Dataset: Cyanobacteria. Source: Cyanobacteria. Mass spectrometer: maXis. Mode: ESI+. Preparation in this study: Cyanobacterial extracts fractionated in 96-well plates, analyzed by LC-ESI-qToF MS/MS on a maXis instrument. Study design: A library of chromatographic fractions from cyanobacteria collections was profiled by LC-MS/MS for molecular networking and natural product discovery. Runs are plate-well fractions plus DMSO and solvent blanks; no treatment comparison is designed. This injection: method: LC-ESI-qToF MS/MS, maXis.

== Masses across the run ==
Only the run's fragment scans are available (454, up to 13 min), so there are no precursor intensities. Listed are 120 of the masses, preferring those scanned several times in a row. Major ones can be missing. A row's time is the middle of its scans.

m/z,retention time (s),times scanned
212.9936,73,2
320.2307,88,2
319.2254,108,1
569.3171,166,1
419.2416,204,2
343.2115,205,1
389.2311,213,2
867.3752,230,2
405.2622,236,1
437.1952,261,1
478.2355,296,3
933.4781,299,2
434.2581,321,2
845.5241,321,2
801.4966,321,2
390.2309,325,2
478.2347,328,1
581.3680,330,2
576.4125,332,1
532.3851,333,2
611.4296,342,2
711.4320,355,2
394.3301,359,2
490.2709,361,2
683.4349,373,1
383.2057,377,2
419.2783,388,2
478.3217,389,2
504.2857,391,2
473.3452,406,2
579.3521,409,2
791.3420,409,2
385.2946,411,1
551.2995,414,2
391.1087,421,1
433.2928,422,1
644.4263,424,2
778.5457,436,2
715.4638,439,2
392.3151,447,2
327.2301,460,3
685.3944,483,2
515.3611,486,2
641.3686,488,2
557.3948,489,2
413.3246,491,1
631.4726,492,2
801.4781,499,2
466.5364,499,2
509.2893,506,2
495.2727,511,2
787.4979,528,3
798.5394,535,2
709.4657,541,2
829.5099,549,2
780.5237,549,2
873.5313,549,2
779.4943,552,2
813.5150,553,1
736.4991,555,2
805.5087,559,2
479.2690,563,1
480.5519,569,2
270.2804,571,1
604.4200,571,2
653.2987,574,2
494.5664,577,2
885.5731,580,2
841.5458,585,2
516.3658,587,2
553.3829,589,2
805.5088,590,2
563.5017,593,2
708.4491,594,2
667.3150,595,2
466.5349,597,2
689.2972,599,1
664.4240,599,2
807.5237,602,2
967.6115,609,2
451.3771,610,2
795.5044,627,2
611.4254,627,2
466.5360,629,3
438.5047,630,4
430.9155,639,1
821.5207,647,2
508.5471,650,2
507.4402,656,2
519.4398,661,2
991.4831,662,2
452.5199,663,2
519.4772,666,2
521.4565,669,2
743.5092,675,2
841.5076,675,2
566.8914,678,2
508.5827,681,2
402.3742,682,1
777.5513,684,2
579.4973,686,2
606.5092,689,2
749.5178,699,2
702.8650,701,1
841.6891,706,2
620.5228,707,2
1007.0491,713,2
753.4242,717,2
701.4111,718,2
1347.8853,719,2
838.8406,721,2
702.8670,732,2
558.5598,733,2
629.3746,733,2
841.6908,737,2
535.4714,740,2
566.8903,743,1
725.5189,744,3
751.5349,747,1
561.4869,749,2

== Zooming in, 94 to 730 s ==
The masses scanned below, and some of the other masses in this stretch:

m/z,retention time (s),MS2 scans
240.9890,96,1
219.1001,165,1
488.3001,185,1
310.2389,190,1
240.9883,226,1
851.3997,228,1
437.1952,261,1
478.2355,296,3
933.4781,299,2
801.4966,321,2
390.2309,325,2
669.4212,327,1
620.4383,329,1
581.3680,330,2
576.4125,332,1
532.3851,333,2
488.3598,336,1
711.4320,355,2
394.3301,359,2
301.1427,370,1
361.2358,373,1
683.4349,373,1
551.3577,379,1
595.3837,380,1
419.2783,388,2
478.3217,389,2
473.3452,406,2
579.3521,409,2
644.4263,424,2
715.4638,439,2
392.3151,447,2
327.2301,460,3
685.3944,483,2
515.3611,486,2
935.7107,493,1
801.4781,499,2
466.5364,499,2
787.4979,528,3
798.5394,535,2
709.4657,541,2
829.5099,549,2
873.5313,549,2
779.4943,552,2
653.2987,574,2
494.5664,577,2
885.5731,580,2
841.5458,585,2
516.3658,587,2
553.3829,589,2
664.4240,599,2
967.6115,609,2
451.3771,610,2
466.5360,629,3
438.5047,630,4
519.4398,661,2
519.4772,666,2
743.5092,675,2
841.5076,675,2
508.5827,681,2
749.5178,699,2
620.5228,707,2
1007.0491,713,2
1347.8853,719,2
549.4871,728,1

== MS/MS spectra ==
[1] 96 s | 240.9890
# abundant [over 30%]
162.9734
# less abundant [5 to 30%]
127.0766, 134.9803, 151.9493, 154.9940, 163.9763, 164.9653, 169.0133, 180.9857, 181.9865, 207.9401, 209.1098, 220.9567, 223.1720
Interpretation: Reads as inorganic or metal-containing ion. (p = 0.80)

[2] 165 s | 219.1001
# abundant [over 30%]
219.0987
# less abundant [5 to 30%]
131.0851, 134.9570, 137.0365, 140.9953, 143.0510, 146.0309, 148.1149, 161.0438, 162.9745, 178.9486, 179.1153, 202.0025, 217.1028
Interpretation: The ion is C11H16NaO3+. Another ion of the same compound would help confirm this.

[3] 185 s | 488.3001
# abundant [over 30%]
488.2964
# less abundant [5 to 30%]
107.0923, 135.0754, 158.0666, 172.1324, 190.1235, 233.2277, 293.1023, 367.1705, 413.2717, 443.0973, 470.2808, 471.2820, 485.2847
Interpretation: Tentative composition C26H43NNaO6+. A better scan would help confirm this.

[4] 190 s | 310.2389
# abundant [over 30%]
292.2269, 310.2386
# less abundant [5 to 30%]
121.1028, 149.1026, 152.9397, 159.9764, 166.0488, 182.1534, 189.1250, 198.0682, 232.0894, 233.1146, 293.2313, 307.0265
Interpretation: Tentative composition C18H32NO3+.

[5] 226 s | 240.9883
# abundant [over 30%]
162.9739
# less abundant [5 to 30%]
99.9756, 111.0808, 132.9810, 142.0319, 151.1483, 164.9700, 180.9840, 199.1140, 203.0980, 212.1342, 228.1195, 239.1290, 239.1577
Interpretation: Reads as inorganic or metal-containing ion. A better scan would help confirm this. (p = 0.63)

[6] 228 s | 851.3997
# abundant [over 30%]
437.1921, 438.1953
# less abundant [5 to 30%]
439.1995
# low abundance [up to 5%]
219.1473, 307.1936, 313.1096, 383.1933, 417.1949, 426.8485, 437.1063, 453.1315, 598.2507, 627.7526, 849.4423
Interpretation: Tentative composition C48H60NaO12+. A better scan would help confirm this. (p = 0.77).
Assigned peaks:
- 383.1933 C16H31O10+

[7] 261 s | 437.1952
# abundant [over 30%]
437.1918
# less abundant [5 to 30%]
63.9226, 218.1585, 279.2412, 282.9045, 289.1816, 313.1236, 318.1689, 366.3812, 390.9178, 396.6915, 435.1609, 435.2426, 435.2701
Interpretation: Tentative composition C24H30NaO6+. Another ion of the same compound would help confirm this.

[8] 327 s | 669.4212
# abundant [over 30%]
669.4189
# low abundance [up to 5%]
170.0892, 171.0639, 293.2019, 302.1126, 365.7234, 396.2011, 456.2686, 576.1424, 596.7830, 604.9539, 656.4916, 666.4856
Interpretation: Tentative composition C34H62NaO11+. Another ion of the same compound would help confirm this.

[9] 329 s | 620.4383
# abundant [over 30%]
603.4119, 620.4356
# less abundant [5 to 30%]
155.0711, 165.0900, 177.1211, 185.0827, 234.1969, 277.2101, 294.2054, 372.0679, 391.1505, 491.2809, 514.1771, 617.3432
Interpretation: The ion is C32H62NO10+. A better scan would help confirm this.

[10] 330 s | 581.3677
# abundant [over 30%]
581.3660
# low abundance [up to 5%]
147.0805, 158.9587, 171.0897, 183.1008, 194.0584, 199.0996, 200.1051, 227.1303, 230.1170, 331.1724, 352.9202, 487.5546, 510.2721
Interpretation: Tentative composition C30H54NaO9+. Another ion of the same compound would help confirm this.

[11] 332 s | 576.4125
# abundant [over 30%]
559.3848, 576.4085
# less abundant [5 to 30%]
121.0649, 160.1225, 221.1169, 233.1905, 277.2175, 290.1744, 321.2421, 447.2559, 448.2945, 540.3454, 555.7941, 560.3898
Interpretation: The ion is C30H58NO9+. A better scan would help confirm this. (p = 0.92).
Assigned peaks:
- 121.0649 C8H9O+
- 221.1169 C13H17O3+
- 233.1905 C16H25O+
- 277.2175 C18H29O2+
- 290.1744 C17H24NO3+
- 447.2559 C22H39O9+
- 448.2945 C22H42NO8+
- 559.3848 C30H55O9+
- 576.4085 precursor

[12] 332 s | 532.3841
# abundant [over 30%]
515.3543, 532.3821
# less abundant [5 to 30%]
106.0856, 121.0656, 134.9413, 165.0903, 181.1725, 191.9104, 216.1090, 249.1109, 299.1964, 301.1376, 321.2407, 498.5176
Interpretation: The ion is C28H54NO8+. A better scan would help confirm this.

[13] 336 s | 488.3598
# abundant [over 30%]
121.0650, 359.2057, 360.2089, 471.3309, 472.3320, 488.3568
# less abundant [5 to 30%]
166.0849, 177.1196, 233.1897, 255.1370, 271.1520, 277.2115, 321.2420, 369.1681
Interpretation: The ion is C26H50NO7+. A better scan would help confirm this.

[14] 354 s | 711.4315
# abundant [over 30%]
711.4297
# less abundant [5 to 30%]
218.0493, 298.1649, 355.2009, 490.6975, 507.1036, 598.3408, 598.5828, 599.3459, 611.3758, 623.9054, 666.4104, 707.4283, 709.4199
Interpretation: Likely formula C37H60N4O8 ([M+Na]+, ion C37H60N4NaO8+). A better scan would help confirm this. (p = 0.83).
Candidates for C37H60N4O8 [M+Na]+, with the chance of each:
- Veraguamide C, C#CCCCC1OC(=O)C(C(C)C)N(C)C(=O)C2CCCN2C(=O)C(C(C)CC)OC(=O)C(C(C)C)N(C)C(=O)C(C(C)C)NC(=O)C1C 0.31
- not listed 0.69
Assigned peaks:
- 666.4104 C36H57N3NaO7+
- 711.4297 precursor

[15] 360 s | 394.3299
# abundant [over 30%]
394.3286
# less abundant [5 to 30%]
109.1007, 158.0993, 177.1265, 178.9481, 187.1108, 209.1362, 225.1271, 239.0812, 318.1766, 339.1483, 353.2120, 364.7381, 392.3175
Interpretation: Tentative composition C22H45NNaO3+. Another ion of the same compound would help confirm this.

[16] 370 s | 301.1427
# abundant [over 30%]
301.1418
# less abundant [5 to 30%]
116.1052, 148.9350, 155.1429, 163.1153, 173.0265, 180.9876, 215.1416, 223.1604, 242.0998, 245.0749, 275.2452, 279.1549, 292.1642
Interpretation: Tentative composition C16H22NaO4+. Another ion of the same compound would help confirm this.

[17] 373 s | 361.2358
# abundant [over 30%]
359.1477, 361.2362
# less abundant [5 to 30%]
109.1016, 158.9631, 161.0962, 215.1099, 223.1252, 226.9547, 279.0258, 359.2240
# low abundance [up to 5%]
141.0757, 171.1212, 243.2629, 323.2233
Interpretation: Tentative composition C22H33O4+. A better scan would help confirm this.

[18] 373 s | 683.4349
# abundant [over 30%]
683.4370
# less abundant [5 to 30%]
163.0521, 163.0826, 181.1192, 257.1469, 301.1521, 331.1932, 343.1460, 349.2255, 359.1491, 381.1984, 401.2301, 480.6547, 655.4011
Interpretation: Tentative composition C35H64NaO11+. Another ion of the same compound would help confirm this.

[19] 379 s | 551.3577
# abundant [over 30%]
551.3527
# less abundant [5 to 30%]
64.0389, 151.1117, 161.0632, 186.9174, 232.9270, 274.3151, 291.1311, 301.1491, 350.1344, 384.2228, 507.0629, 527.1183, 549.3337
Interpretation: Tentative composition C29H52NaO8+. Another ion of the same compound would help confirm this.

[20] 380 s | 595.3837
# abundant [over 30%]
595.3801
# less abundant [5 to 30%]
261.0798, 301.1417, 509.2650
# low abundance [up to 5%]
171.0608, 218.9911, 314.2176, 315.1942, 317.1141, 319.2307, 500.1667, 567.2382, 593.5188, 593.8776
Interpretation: Tentative composition C31H56NaO9+. Another ion of the same compound would help confirm this.

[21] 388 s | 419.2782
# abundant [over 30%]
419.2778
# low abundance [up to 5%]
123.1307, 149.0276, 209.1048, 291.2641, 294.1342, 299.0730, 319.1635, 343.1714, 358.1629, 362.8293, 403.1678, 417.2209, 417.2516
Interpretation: The ion is C23H40NaO5+. Another ion of the same compound would help confirm this.

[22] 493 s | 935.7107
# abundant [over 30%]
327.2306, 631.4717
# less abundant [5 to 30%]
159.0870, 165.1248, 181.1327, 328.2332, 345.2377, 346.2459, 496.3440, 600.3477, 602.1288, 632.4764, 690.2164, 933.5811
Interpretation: Tentative composition C60H96NaO6+.
Assigned peaks:
- 165.1248 C9H18NaO+
- 345.2377 C20H34NaO3+

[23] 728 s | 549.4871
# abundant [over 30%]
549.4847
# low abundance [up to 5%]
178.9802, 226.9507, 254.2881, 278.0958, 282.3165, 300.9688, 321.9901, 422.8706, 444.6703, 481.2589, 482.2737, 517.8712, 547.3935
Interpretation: Tentative composition C35H65O4+. Another ion of the same compound would help confirm this.

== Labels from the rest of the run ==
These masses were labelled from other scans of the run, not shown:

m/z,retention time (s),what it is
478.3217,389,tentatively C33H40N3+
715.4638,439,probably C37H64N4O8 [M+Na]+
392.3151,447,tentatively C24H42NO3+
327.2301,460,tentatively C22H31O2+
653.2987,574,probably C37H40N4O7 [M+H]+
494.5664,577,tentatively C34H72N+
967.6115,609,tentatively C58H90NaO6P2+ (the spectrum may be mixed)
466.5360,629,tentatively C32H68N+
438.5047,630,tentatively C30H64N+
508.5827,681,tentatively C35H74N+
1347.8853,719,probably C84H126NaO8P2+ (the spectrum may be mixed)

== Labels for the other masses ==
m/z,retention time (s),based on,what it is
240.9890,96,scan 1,probably an inorganic or metal-containing ion
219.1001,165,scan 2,probably C11H16NaO3+
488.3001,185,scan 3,tentatively C26H43NNaO6+
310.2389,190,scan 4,tentatively C18H32NO3+
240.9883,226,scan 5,probably an inorganic or metal-containing ion
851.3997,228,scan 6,tentatively C48H60NaO12+
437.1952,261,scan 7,tentatively C24H30NaO6+
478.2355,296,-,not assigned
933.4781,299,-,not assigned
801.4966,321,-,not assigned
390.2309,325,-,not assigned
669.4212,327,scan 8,tentatively C34H62NaO11+
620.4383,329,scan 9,probably C32H62NO10+
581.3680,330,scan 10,tentatively C30H54NaO9+
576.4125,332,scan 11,probably C30H58NO9+
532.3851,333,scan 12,probably C28H54NO8+
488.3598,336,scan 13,probably C26H50NO7+
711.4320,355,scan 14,probably C37H60N4O8 [M+Na]+
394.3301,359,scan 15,tentatively C22H45NNaO3+
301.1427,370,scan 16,tentatively C16H22NaO4+
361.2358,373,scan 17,tentatively C22H33O4+
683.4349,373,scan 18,tentatively C35H64NaO11+
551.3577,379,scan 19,tentatively C29H52NaO8+
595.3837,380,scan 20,tentatively C31H56NaO9+
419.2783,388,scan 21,probably C23H40NaO5+
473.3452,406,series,"likely an ethoxylated polymer, one of a series with steps of C2H4O"
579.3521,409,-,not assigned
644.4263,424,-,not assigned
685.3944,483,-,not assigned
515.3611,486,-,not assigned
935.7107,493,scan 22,tentatively C60H96NaO6+
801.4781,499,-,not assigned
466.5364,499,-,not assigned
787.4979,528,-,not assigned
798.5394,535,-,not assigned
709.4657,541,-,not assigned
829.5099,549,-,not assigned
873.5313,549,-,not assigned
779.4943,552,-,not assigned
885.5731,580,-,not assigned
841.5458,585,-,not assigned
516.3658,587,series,"likely an ethoxylated polymer, one of a series with steps of C2H4O"
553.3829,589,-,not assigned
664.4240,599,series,"likely an ethoxylated polymer, one of a series with steps of C2H4O"
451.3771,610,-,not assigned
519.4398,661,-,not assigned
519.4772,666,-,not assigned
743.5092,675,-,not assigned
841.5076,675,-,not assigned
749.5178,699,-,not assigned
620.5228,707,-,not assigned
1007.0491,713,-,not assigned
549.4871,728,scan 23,tentatively C35H65O4+